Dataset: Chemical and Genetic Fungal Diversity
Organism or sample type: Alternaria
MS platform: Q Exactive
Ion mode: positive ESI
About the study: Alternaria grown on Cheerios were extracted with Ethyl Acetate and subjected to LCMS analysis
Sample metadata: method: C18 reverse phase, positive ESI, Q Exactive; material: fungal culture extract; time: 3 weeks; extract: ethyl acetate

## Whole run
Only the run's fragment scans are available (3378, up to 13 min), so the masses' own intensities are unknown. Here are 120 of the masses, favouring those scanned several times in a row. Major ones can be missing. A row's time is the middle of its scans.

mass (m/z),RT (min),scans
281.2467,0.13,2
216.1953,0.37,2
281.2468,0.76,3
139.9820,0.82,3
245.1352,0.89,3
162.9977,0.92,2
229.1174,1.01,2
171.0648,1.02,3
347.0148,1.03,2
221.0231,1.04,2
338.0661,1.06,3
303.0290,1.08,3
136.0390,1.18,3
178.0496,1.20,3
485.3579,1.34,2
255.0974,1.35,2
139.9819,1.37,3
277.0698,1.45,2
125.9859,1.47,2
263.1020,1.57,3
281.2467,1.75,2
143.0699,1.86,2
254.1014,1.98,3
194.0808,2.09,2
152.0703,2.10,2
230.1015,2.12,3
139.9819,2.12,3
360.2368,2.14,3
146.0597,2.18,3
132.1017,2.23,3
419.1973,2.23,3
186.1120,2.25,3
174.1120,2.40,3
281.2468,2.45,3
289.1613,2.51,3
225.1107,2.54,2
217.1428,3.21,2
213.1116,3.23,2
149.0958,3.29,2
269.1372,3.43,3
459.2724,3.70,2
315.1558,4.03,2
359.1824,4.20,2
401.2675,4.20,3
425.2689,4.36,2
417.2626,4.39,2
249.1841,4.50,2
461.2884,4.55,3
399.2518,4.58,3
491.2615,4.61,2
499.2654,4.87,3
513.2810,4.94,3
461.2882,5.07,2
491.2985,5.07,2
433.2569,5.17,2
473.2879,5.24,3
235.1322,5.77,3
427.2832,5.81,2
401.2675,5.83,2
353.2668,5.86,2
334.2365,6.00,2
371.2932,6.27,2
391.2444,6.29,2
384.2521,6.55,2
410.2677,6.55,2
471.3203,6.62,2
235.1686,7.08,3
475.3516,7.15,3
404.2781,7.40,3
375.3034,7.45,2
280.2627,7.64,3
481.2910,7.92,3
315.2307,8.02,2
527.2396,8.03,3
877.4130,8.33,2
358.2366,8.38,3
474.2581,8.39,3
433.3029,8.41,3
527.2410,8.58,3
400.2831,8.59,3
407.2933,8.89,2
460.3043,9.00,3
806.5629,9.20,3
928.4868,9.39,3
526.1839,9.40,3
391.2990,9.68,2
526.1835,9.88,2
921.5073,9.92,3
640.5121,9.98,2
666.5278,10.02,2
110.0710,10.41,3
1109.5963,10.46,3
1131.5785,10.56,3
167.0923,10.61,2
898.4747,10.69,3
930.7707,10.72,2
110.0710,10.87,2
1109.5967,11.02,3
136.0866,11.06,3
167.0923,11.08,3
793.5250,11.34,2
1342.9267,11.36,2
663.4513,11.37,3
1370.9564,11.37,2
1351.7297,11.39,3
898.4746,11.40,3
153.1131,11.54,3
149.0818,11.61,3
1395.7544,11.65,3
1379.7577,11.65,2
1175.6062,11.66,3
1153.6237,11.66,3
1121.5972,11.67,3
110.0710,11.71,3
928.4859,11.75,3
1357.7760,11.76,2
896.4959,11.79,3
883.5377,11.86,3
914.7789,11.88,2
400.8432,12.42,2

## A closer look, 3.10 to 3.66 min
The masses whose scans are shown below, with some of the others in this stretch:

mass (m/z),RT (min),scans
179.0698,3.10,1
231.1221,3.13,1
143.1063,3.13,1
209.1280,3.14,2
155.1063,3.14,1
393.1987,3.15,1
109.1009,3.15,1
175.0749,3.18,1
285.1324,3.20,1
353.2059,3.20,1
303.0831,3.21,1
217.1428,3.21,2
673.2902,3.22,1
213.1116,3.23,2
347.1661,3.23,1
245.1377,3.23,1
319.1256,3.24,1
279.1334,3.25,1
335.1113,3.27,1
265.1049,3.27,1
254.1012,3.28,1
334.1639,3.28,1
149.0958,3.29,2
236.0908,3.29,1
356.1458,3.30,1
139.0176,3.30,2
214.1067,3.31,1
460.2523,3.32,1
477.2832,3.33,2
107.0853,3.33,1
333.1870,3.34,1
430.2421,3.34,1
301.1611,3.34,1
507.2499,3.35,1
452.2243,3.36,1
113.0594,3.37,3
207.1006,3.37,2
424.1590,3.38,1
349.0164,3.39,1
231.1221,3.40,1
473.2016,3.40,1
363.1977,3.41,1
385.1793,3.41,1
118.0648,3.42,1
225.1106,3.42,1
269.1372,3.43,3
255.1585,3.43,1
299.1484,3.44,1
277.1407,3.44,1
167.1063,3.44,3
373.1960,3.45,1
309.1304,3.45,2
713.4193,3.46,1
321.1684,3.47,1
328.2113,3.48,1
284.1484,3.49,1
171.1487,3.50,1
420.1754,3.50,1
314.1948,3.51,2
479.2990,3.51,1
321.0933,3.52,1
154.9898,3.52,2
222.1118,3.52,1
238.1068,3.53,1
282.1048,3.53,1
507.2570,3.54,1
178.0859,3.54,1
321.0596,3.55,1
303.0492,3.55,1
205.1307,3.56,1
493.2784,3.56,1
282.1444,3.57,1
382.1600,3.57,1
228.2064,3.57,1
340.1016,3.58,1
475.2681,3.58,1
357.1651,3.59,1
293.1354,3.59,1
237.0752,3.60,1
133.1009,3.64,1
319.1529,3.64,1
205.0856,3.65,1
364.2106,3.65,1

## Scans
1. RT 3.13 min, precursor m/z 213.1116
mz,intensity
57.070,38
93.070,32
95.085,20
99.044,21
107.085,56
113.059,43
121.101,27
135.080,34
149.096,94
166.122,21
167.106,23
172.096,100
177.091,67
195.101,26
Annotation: Composition C11H17O4+; not identified further.
Peak assignments: m/z 57.070 C4H9+; m/z 93.070 C7H9+; m/z 95.085 C7H11+; m/z 99.044 C5H7O2+; m/z 107.085 C8H11+; m/z 113.059 C6H9O2+; m/z 135.080 C9H11O+ (C2H6O3 lost); m/z 149.096 C10H13O+ (CH2O2 + H2O lost); m/z 167.106 C10H15O2+ (CH2O2 lost); m/z 177.091 C11H13O2+ (2 H2O lost); m/z 195.101 C11H15O3+ (H2O lost)

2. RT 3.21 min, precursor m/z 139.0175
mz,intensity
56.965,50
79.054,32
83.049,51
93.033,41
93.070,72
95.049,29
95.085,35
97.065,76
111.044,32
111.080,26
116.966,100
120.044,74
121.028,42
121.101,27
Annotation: No confident formula. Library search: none.

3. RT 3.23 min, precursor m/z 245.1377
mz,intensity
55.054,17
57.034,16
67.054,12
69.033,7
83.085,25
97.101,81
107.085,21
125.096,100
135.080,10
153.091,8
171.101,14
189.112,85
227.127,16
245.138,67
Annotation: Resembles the [M+H]+ spectrum of Diethyl 2-methyl-3-oxosuccinate (CCOC(=O)C(=O)C(C)C(=O)OCC, m/z 203.0914); the precursor differs by +C3H6. Formula C12H20O5, [M+H]+. The link is tentative.
Peak assignments: m/z 55.054 C4H7+; m/z 57.034 C3H5O+; m/z 67.054 C5H7+; m/z 69.033 C4H5O+; m/z 83.085 C6H11+; m/z 97.101 C7H13+; m/z 107.085 C8H11+; m/z 125.096 C8H13O+; m/z 135.080 C9H11O+; m/z 153.091 C9H13O2+ (C3H8O3 lost); m/z 171.101 C9H15O3+ (C3H6O2 lost); m/z 189.112 C9H17O4+ (C3H4O lost); m/z 245.138 C12H21O5+ precursor

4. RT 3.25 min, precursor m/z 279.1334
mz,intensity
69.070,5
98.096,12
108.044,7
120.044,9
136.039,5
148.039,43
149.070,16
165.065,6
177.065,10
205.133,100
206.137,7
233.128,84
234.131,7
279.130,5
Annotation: Ion formula probably C14H19N2O4+.
Peak assignments: m/z 69.070 C5H9+; m/z 98.096 C6H12N+; m/z 108.044 C6H6NO+; m/z 120.044 C7H6NO+; m/z 136.039 C7H6NO2+; m/z 148.039 C8H6NO2+; m/z 149.070 C8H9N2O+; m/z 165.065 C8H9N2O2+; m/z 177.065 C9H9N2O2+; m/z 205.133 C12H17N2O+ (C2H2O3 lost); m/z 233.128 C13H17N2O2+ (CH2O2 lost); m/z 279.130 C14H19N2O4+ precursor

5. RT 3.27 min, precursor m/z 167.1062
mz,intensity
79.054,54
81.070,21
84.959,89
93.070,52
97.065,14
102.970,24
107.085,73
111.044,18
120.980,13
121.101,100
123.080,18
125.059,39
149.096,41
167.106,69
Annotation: Likely formula C10H14O2 ([M+H]+, ion C10H15O2+).
Possible structures for C10H14O2 [M+H]+ (probability): 0.20 Perillic acid, C=C(C)C1CC=C(C(=O)O)CC1; 0.06 myrtenic acid, CC1(C)C2CC=C(C(=O)O)C1C2; 0.74 not listed
Peak assignments: m/z 79.054 C6H7+ (C4H8O2 lost); m/z 81.070 C6H9+ (C4H6O2 lost); m/z 93.070 C7H9+ (C3H6O2 lost); m/z 97.065 C6H9O+ (C4H6O lost); m/z 107.085 C8H11+ (C2H4O2 lost); m/z 111.044 C6H7O2+ (C4H8 lost); m/z 123.080 C8H11O+ (C2H4O lost); m/z 125.059 C7H9O2+ (C3H6 lost); m/z 149.096 C10H13O+ (H2O lost); m/z 167.106 C10H15O2+ precursor

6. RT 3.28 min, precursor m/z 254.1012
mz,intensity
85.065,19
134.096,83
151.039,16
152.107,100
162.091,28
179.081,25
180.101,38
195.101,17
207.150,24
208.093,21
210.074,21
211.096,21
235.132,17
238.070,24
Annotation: Composition C12H16NO5+; not identified further.
Peak assignments: m/z 85.065 C5H9O+; m/z 134.096 C9H12N+; m/z 151.039 C8H7O3+; m/z 152.107 C9H14NO+; m/z 162.091 C10H12NO+ (C2H4O4 lost); m/z 180.101 C10H14NO2+ (C2H2O3 lost); m/z 195.101 C11H15O3+ (CHNO2 lost); m/z 211.096 C11H15O4+ (HNCO lost); m/z 238.070 C11H12NO5+ (CH4 lost)

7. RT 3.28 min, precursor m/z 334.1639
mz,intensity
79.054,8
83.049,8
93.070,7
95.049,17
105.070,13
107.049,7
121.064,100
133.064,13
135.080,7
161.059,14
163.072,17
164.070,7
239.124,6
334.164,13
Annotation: Composition C18H24NO5+; not identified further.
Peak assignments: m/z 79.054 C6H7+; m/z 83.049 C5H7O+; m/z 93.070 C7H9+; m/z 95.049 C6H7O+; m/z 105.070 C8H9+; m/z 107.049 C7H7O+; m/z 121.064 C8H9O+; m/z 133.064 C9H9O+; m/z 135.080 C9H11O+; m/z 161.059 C10H9O2+; m/z 164.070 C9H10NO2+; m/z 334.164 C18H24NO5+ precursor

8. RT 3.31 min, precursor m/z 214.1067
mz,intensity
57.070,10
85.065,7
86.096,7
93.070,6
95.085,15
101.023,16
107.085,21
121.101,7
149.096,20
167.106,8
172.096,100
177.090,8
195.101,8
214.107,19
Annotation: Composition C10H16NO4+; not identified further.
Peak assignments: m/z 57.070 C4H9+; m/z 85.065 C5H9O+; m/z 86.096 C5H12N+; m/z 93.070 C7H9+; m/z 95.085 C7H11+; m/z 101.023 C4H5O3+; m/z 107.085 C8H11+; m/z 172.096 C8H14NO3+ (C2H2O lost); m/z 214.107 C10H16NO4+ precursor

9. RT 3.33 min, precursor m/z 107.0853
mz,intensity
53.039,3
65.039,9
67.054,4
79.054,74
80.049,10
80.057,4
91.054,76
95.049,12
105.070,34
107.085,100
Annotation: Composition C8H11+; not identified further.
Peak assignments: m/z 53.039 C4H5+ (C4H6 lost); m/z 65.039 C5H5+ (C3H6 lost); m/z 67.054 C5H7+ (C3H4 lost); m/z 79.054 C6H7+ (C2H4 lost); m/z 91.054 C7H7+ (CH4 lost); m/z 107.085 C8H11+ precursor

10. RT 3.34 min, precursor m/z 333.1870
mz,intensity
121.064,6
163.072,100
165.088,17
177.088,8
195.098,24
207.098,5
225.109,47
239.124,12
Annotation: Likely formula C12H24N6O5 ([M+H]+, ion C12H25N6O5+).
Possible structures for C12H24N6O5 [M+H]+ (probability): 0.47 COCN(COC)c1nc(NCO)nc(N(COC)COC)n1; 0.30 COCNc1nc(N(CO)COC)nc(N(COC)COC)n1; 0.23 not listed
Peak assignments: m/z 121.064 C8H9O+; m/z 163.072 C6H7N6+; m/z 165.088 C6H9N6+; m/z 177.088 C7H9N6+; m/z 239.124 C9H15N6O2+

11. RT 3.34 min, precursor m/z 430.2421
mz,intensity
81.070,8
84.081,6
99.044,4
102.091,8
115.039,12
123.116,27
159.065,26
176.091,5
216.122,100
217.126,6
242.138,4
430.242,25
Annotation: Composition C21H36NO8+; not identified further. Class: Carboxylic acids and derivatives.
Peak assignments: m/z 81.070 C6H9+; m/z 84.081 C5H10N+; m/z 99.044 C5H7O2+; m/z 102.091 C5H12NO+; m/z 115.039 C5H7O3+; m/z 123.116 C9H15+; m/z 159.065 C7H11O4+; m/z 176.091 C7H14NO4+; m/z 216.122 C10H18NO4+; m/z 242.138 C12H20NO4+; m/z 430.242 C21H36NO8+ precursor

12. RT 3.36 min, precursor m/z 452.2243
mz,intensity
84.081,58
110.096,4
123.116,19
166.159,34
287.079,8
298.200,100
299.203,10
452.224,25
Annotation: [M+Na]+ of C21H35NO8; best candidate, uncertain: COC(=O)CCC(=O)OCCN1C(C)(C)CC(OC(=O)CCC(=O)OC)CC1(C)C.
Possible structures for C21H35NO8 [M+Na]+ (probability): 0.52 COC(=O)CCC(=O)OCCN1C(C)(C)CC(OC(=O)CCC(=O)OC)CC1(C)C; 0.48 not listed
Peak assignments: m/z 84.081 C5H10N+; m/z 110.096 C7H12N+; m/z 123.116 C9H15+; m/z 166.159 C11H20N+; m/z 298.200 C16H28NO4+; m/z 452.224 C21H35NNaO8+ precursor

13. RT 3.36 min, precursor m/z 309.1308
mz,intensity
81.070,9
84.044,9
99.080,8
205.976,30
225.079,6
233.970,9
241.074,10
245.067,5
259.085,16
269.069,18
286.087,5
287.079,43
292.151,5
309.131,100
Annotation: Ion formula probably C14H22NaO6+. A better scan would help confirm this.

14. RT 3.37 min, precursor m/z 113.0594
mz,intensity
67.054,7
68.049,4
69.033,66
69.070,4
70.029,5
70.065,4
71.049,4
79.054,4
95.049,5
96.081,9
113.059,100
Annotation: Composition C6H9O2+; not identified further. May be an in-source fragment.
Peak assignments: m/z 67.054 C5H7+ (CH2O2 lost); m/z 69.033 C4H5O+ (C2H4O lost); m/z 69.070 C5H9+ (CO2 lost); m/z 71.049 C4H7O+ (C2H2O lost); m/z 95.049 C6H7O+ (H2O lost); m/z 113.059 C6H9O2+ precursor

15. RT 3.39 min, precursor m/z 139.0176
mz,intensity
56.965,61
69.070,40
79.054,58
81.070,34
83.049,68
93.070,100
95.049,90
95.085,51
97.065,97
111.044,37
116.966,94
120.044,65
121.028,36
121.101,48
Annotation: No confident formula. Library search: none.

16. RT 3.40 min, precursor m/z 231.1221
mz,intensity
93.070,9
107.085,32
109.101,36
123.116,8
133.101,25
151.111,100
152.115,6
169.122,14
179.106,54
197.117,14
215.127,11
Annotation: Likely formula C11H18O5 ([M+H]+, ion C11H19O5+).
Peak assignments: m/z 93.070 C7H9+; m/z 107.085 C8H11+; m/z 109.101 C8H13+; m/z 123.116 C9H15+; m/z 133.101 C10H13+; m/z 151.111 C10H15O+ (CH4O4 lost); m/z 169.122 C10H17O2+ (CH2O3 lost)

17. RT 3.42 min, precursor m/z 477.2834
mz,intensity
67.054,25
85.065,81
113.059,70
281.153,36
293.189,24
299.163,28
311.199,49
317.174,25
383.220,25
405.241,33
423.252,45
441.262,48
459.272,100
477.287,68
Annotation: Precursor loses H2O to 459.272, 2 H2O to 441.262, 3 H2O to 423.252. By mass alone: 113.059 C6H9O2+, 85.065 C5H9O+, 67.054 C5H7+. No confident formula. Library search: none.

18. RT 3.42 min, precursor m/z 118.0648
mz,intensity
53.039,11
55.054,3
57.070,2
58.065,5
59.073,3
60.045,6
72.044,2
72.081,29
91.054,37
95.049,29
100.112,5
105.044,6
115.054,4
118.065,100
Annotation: Ion formula probably C8H8N+.

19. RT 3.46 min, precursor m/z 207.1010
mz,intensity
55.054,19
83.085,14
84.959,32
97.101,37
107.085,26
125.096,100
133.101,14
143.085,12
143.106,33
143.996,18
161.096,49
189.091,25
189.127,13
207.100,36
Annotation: Ion formula probably C12H15O3+. A better scan would help confirm this.
Peak assignments: m/z 55.054 C4H7+; m/z 83.085 C6H11+; m/z 107.085 C8H11+; m/z 125.096 C8H13O+ (C4H2O2 lost); m/z 133.101 C10H13+ (C2H2O3 lost); m/z 143.085 C11H11+ (CH2O2 + H2O lost); m/z 161.096 C11H13O+ (CH2O2 lost); m/z 189.091 C12H13O2+ (H2O lost); m/z 207.100 C12H15O3+ precursor

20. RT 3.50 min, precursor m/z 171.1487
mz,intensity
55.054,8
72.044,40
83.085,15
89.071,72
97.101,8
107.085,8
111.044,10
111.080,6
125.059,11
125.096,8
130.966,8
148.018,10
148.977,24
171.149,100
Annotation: Likely formula C9H18N2O ([M+H]+, ion C9H19N2O+).
Possible structures for C9H18N2O [M+H]+ (probability): 0.14 3-Cyclohexyl-1,1-dimethylurea, CN(C)C(=O)NC1CCCCC1; 0.86 not listed
Peak assignments: m/z 55.054 C4H7+; m/z 72.044 C3H6NO+ (C6H13N lost); m/z 83.085 C6H11+ (C3H8N2O lost); m/z 89.071 C3H9N2O+ (C6H10 lost); m/z 97.101 C7H13+ (C2H6N2O lost); m/z 107.085 C8H11+; m/z 111.080 C7H11O+ (C2H8N2 lost); m/z 125.096 C8H13O+ (CH6N2 lost); m/z 171.149 C9H19N2O+ precursor

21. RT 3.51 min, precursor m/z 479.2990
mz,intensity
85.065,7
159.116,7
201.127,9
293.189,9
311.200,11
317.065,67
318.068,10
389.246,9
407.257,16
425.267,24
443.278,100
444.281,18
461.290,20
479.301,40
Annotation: Likely formula C27H42O7 ([M+H]+, ion C27H43O7+).
Peak assignments: m/z 85.065 C5H9O+; m/z 159.116 C12H15+; m/z 201.127 C14H17O+; m/z 389.246 C27H33O2+; m/z 407.257 C27H35O3+; m/z 425.267 C27H37O4+ (3 H2O lost); m/z 443.278 C27H39O5+ (2 H2O lost); m/z 461.290 C27H41O6+ (H2O lost); m/z 479.301 C27H43O7+ precursor

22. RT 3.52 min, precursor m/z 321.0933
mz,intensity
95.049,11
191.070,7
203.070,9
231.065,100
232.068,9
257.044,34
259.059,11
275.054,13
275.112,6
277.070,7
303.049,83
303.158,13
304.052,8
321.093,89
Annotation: Ion formula probably C14H18NaO7+. A better scan would help confirm this.

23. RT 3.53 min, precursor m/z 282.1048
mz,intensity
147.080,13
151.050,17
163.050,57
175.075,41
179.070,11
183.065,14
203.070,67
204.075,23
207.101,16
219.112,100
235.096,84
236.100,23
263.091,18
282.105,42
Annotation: No confident formula. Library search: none.

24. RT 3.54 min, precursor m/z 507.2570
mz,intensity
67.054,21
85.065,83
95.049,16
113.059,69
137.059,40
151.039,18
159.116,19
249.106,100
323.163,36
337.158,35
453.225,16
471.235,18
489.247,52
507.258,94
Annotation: Likely formula C27H38O9 ([M+H]+, ion C27H39O9+).
Peak assignments: m/z 67.054 C5H7+; m/z 85.065 C5H9O+; m/z 95.049 C6H7O+; m/z 113.059 C6H9O2+; m/z 137.059 C8H9O2+; m/z 151.039 C8H7O3+; m/z 159.116 C12H15+; m/z 453.225 C27H33O6+ (3 H2O lost); m/z 471.235 C27H35O7+ (2 H2O lost); m/z 489.247 C27H37O8+ (H2O lost); m/z 507.258 C27H39O9+ precursor

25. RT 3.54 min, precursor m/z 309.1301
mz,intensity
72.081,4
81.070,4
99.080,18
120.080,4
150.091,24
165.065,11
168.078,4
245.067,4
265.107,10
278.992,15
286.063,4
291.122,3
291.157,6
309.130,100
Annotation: By mass alone: 150.091 C9H12NO+, 120.080 C8H10N+, 99.080 C6H11O+, 81.070 C6H9+, 72.081 C4H10N+. No confident formula. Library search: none.

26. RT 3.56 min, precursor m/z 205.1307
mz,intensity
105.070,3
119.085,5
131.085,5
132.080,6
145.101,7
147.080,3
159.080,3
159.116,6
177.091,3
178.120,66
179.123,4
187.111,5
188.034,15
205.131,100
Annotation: Ion formula probably C10H18N2NaO+. A better scan would help confirm this.
Peak assignments: m/z 105.070 C8H9+; m/z 119.085 C9H11+; m/z 131.085 C10H11+; m/z 132.080 C9H10N+; m/z 178.120 C9H17NNaO+ (HCN lost); m/z 205.131 C10H18N2NaO+ precursor

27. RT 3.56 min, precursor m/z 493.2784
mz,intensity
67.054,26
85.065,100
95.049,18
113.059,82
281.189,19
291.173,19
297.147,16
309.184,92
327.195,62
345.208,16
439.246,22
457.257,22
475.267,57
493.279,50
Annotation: Likely formula C27H40O8 ([M+H]+, ion C27H41O8+). Class: Steroids and steroid derivatives.
Peak assignments: m/z 67.054 C5H7+; m/z 85.065 C5H9O+; m/z 95.049 C6H7O+; m/z 113.059 C6H9O2+; m/z 281.189 C20H25O+; m/z 327.195 C21H27O3+; m/z 439.246 C27H35O5+ (3 H2O lost); m/z 457.257 C27H37O6+ (2 H2O lost); m/z 475.267 C27H39O7+ (H2O lost); m/z 493.279 C27H41O8+ precursor

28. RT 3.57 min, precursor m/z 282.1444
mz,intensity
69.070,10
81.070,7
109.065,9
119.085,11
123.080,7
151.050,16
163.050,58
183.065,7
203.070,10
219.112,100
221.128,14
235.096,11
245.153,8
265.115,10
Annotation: Ion formula probably C13H20N3O4+. A better scan would help confirm this.
Peak assignments: m/z 69.070 C5H9+; m/z 81.070 C6H9+; m/z 109.065 C7H9O+; m/z 119.085 C9H11+; m/z 123.080 C8H11O+; m/z 151.050 C7H7N2O2+; m/z 163.050 C8H7N2O2+; m/z 183.065 C9H11O4+ (C4H9N3 lost); m/z 203.070 C12H11O3+; m/z 219.112 C12H15N2O2+ (CH5NO2 lost); m/z 221.128 C12H17N2O2+ (CH3NO2 lost)

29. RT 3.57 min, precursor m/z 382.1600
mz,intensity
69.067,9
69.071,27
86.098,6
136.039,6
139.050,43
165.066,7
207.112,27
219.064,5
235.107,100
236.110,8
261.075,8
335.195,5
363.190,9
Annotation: Ion formula probably C17H24N3O7+.
Peak assignments: m/z 136.039 C7H6NO2+; m/z 139.050 C6H7N2O2+; m/z 165.066 C8H9N2O2+; m/z 207.112 C11H15N2O2+; m/z 219.064 C12H11O4+; m/z 235.107 C12H15N2O3+; m/z 261.075 C14H13O5+

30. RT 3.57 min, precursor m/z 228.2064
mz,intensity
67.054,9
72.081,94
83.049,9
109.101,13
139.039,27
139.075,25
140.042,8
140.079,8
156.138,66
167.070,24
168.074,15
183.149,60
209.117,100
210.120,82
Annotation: Composition C12H26N3O+; not identified further. A better scan would help confirm this. Some main peaks are unassigned, so the spectrum may be mixed.

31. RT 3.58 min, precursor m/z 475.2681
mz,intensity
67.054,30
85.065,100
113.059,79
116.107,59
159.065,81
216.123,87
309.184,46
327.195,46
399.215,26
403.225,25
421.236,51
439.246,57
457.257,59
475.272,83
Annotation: Elutes with scan 27, and together they fit one molecule, C27H40O8, as [M+H]+ there and [M+H-H2O]+ here. From this scan alone: Precursor loses H2O to 457.257, 2 H2O to 439.246, 3 H2O to 421.236. By mass alone: 159.065 C7H11O4+, 116.107 C6H14NO+, 113.059 C6H9O2+, 85.065 C5H9O+, 67.054 C5H7+. No confident formula. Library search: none.

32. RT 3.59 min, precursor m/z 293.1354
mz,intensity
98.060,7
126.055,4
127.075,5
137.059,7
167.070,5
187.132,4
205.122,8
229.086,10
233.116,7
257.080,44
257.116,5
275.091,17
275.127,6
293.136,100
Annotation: Ion formula probably C14H22NaO5+. Another ion of the same compound would help confirm this.

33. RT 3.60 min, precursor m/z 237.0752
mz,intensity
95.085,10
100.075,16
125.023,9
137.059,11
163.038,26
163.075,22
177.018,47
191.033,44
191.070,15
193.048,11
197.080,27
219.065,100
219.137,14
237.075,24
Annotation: [M+H]+ of C12H12O5; a weak lead is Orthosporin, CC(O)Cc1cc2cc(O)cc(O)c2c(=O)o1 or something close to it. Class: Isocoumarins and derivatives.
Possible structures for C12H12O5 [M+H]+ (probability): 0.36 Orthosporin, CC(O)Cc1cc2cc(O)cc(O)c2c(=O)o1; 0.64 not listed
Peak assignments: m/z 125.023 C6H5O3+; m/z 137.059 C8H9O2+; m/z 163.038 C9H7O3+ (C3H6O2 lost); m/z 163.075 C10H11O2+ (C2H2O3 lost); m/z 177.018 C9H5O4+ (C3H8O lost); m/z 191.033 C10H7O4+ (C2H6O lost); m/z 191.070 C11H11O3+ (CH2O2 lost); m/z 193.048 C10H9O4+ (C2H4O lost); m/z 219.065 C12H11O4+ (H2O lost); m/z 237.075 C12H13O5+ precursor

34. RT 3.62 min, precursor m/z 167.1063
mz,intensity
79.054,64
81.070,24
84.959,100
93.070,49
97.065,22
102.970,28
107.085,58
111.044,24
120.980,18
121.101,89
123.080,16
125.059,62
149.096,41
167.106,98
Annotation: Likely formula C10H14O2 ([M+H]+, ion C10H15O2+).
Possible structures for C10H14O2 [M+H]+ (probability): 0.20 Perillic acid, C=C(C)C1CC=C(C(=O)O)CC1; 0.06 myrtenic acid, CC1(C)C2CC=C(C(=O)O)C1C2; 0.74 not listed
Peak assignments: m/z 79.054 C6H7+ (C4H8O2 lost); m/z 81.070 C6H9+ (C4H6O2 lost); m/z 93.070 C7H9+ (C3H6O2 lost); m/z 97.065 C6H9O+ (C4H6O lost); m/z 107.085 C8H11+ (C2H4O2 lost); m/z 111.044 C6H7O2+ (C4H8 lost); m/z 123.080 C8H11O+ (C2H4O lost); m/z 125.059 C7H9O2+ (C3H6 lost); m/z 149.096 C10H13O+ (H2O lost); m/z 167.106 C10H15O2+ precursor

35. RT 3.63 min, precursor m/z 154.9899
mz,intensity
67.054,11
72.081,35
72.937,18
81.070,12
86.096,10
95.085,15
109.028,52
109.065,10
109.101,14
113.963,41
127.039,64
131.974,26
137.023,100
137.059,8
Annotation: Probably not a sample metabolite as such: iron adduct ion, FeC4H7N2O+. A better scan would help confirm this.

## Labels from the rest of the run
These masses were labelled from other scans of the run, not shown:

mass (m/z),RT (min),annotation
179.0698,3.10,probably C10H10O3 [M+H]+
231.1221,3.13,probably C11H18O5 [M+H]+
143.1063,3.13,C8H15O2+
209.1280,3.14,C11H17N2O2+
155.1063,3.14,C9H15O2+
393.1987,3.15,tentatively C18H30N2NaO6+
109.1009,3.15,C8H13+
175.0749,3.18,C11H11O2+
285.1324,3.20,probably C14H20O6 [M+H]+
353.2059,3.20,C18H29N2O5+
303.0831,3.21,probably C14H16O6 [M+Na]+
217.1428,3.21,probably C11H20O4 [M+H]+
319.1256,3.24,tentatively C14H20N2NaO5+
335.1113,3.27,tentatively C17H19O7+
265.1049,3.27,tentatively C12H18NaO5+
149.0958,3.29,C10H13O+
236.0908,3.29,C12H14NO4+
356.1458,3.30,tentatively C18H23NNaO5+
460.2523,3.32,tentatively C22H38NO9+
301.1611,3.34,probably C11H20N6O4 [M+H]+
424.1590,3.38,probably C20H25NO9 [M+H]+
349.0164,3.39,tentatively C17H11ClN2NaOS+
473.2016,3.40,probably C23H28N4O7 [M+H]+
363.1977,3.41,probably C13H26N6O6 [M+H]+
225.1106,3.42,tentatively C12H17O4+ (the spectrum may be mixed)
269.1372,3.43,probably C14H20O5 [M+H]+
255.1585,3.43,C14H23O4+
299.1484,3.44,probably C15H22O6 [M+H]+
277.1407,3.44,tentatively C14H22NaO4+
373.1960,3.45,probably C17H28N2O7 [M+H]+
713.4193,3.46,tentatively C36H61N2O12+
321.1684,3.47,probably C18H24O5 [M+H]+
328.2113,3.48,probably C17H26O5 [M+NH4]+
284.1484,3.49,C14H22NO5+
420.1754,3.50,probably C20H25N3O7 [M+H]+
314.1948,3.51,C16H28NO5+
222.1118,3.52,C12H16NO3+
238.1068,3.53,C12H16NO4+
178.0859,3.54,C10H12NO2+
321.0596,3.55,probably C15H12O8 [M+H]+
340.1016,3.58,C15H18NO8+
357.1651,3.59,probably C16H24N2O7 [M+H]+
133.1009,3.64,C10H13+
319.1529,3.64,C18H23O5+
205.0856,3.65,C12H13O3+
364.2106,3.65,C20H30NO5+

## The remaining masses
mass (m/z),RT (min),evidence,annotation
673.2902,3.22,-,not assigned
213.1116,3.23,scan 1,C11H17O4+
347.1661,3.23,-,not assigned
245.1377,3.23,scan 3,probably C12H20O5 [M+H]+
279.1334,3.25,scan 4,tentatively C14H19N2O4+
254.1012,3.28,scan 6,C12H16NO5+
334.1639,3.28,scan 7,C18H24NO5+
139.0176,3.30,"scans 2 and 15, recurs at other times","not assigned (perhaps background, or a peak's tail)"
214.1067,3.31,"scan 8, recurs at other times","C10H16NO4+ (perhaps background, or a peak's tail)"
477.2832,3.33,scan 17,not assigned
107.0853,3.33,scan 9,C8H11+
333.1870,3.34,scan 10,probably C12H24N6O5 [M+H]+
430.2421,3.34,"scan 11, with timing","probably [M+H]+ of the molecule that gives 452.2243 (C21H35NO8), usually a lab contaminant"
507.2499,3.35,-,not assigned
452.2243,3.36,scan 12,"tentatively COC(=O)CCC(=O)OCCN1C(C)(C)CC(OC(=O)CCC(=O)OC)CC1(C)C, C21H35NO8 [M+Na]+, usually a lab contaminant"
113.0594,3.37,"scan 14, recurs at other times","C6H9O2+ (perhaps background, or a peak's tail)"
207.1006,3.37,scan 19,tentatively C12H15O3+
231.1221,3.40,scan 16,probably C11H18O5 [M+H]+
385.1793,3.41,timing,probably [M+Na]+ of the molecule that gives 363.1977 (C13H26N6O6)
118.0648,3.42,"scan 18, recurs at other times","tentatively C8H8N+ (perhaps background, or a peak's tail)"
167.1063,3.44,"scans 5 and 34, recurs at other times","probably C10H14O2 [M+H]+ (perhaps background, or a peak's tail)"
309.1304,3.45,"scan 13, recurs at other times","tentatively C14H22NaO6+ (perhaps background, or a peak's tail)"
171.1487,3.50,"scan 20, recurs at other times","probably C9H18N2O [M+H]+ (perhaps background, or a peak's tail)"
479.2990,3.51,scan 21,probably C27H42O7 [M+H]+
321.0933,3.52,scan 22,tentatively C14H18NaO7+
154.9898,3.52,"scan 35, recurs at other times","probably an iron adduct ion (perhaps background, or a peak's tail)"
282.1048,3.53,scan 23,not assigned
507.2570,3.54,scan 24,probably C27H38O9 [M+H]+
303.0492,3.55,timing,probably [M+H-H2O]+ of the molecule that gives 321.0596 (C15H12O8)
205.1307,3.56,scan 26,tentatively C10H18N2NaO+
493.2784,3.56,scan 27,probably C27H40O8 [M+H]+
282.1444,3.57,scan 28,tentatively C13H20N3O4+
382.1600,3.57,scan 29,tentatively C17H24N3O7+
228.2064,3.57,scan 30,probably C12H26N3O+ (the spectrum may be mixed)
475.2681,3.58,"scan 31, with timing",probably [M+H-H2O]+ of the molecule that gives 493.2784 (C27H40O8)
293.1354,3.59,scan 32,tentatively C14H22NaO5+
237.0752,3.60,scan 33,"tentatively Orthosporin or an isomer, C12H12O5 [M+H]+"

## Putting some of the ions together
- At 3.36 min, 2 masses probably come from one molecule, tentatively COC(=O)CCC(=O)OCCN1C(C)(C)CC(OC(=O)CCC(=O)OC)CC1(C)C (C21H35NO8), usually a lab contaminant: 452.2243 [M+Na]+ and 430.2421 [M+H]+.
- At 3.41 min, 2 masses probably come from one molecule, C13H26N6O6: 363.1977 [M+H]+ and 385.1793 [M+Na]+.
- At 3.55 min, 2 masses probably come from one molecule, C15H12O8: 321.0596 [M+H]+ and 303.0492 [M+H-H2O]+.
- At 3.56 min, 2 masses probably come from one molecule, C27H40O8: 493.2784 [M+H]+ and 475.2681 [M+H-H2O]+.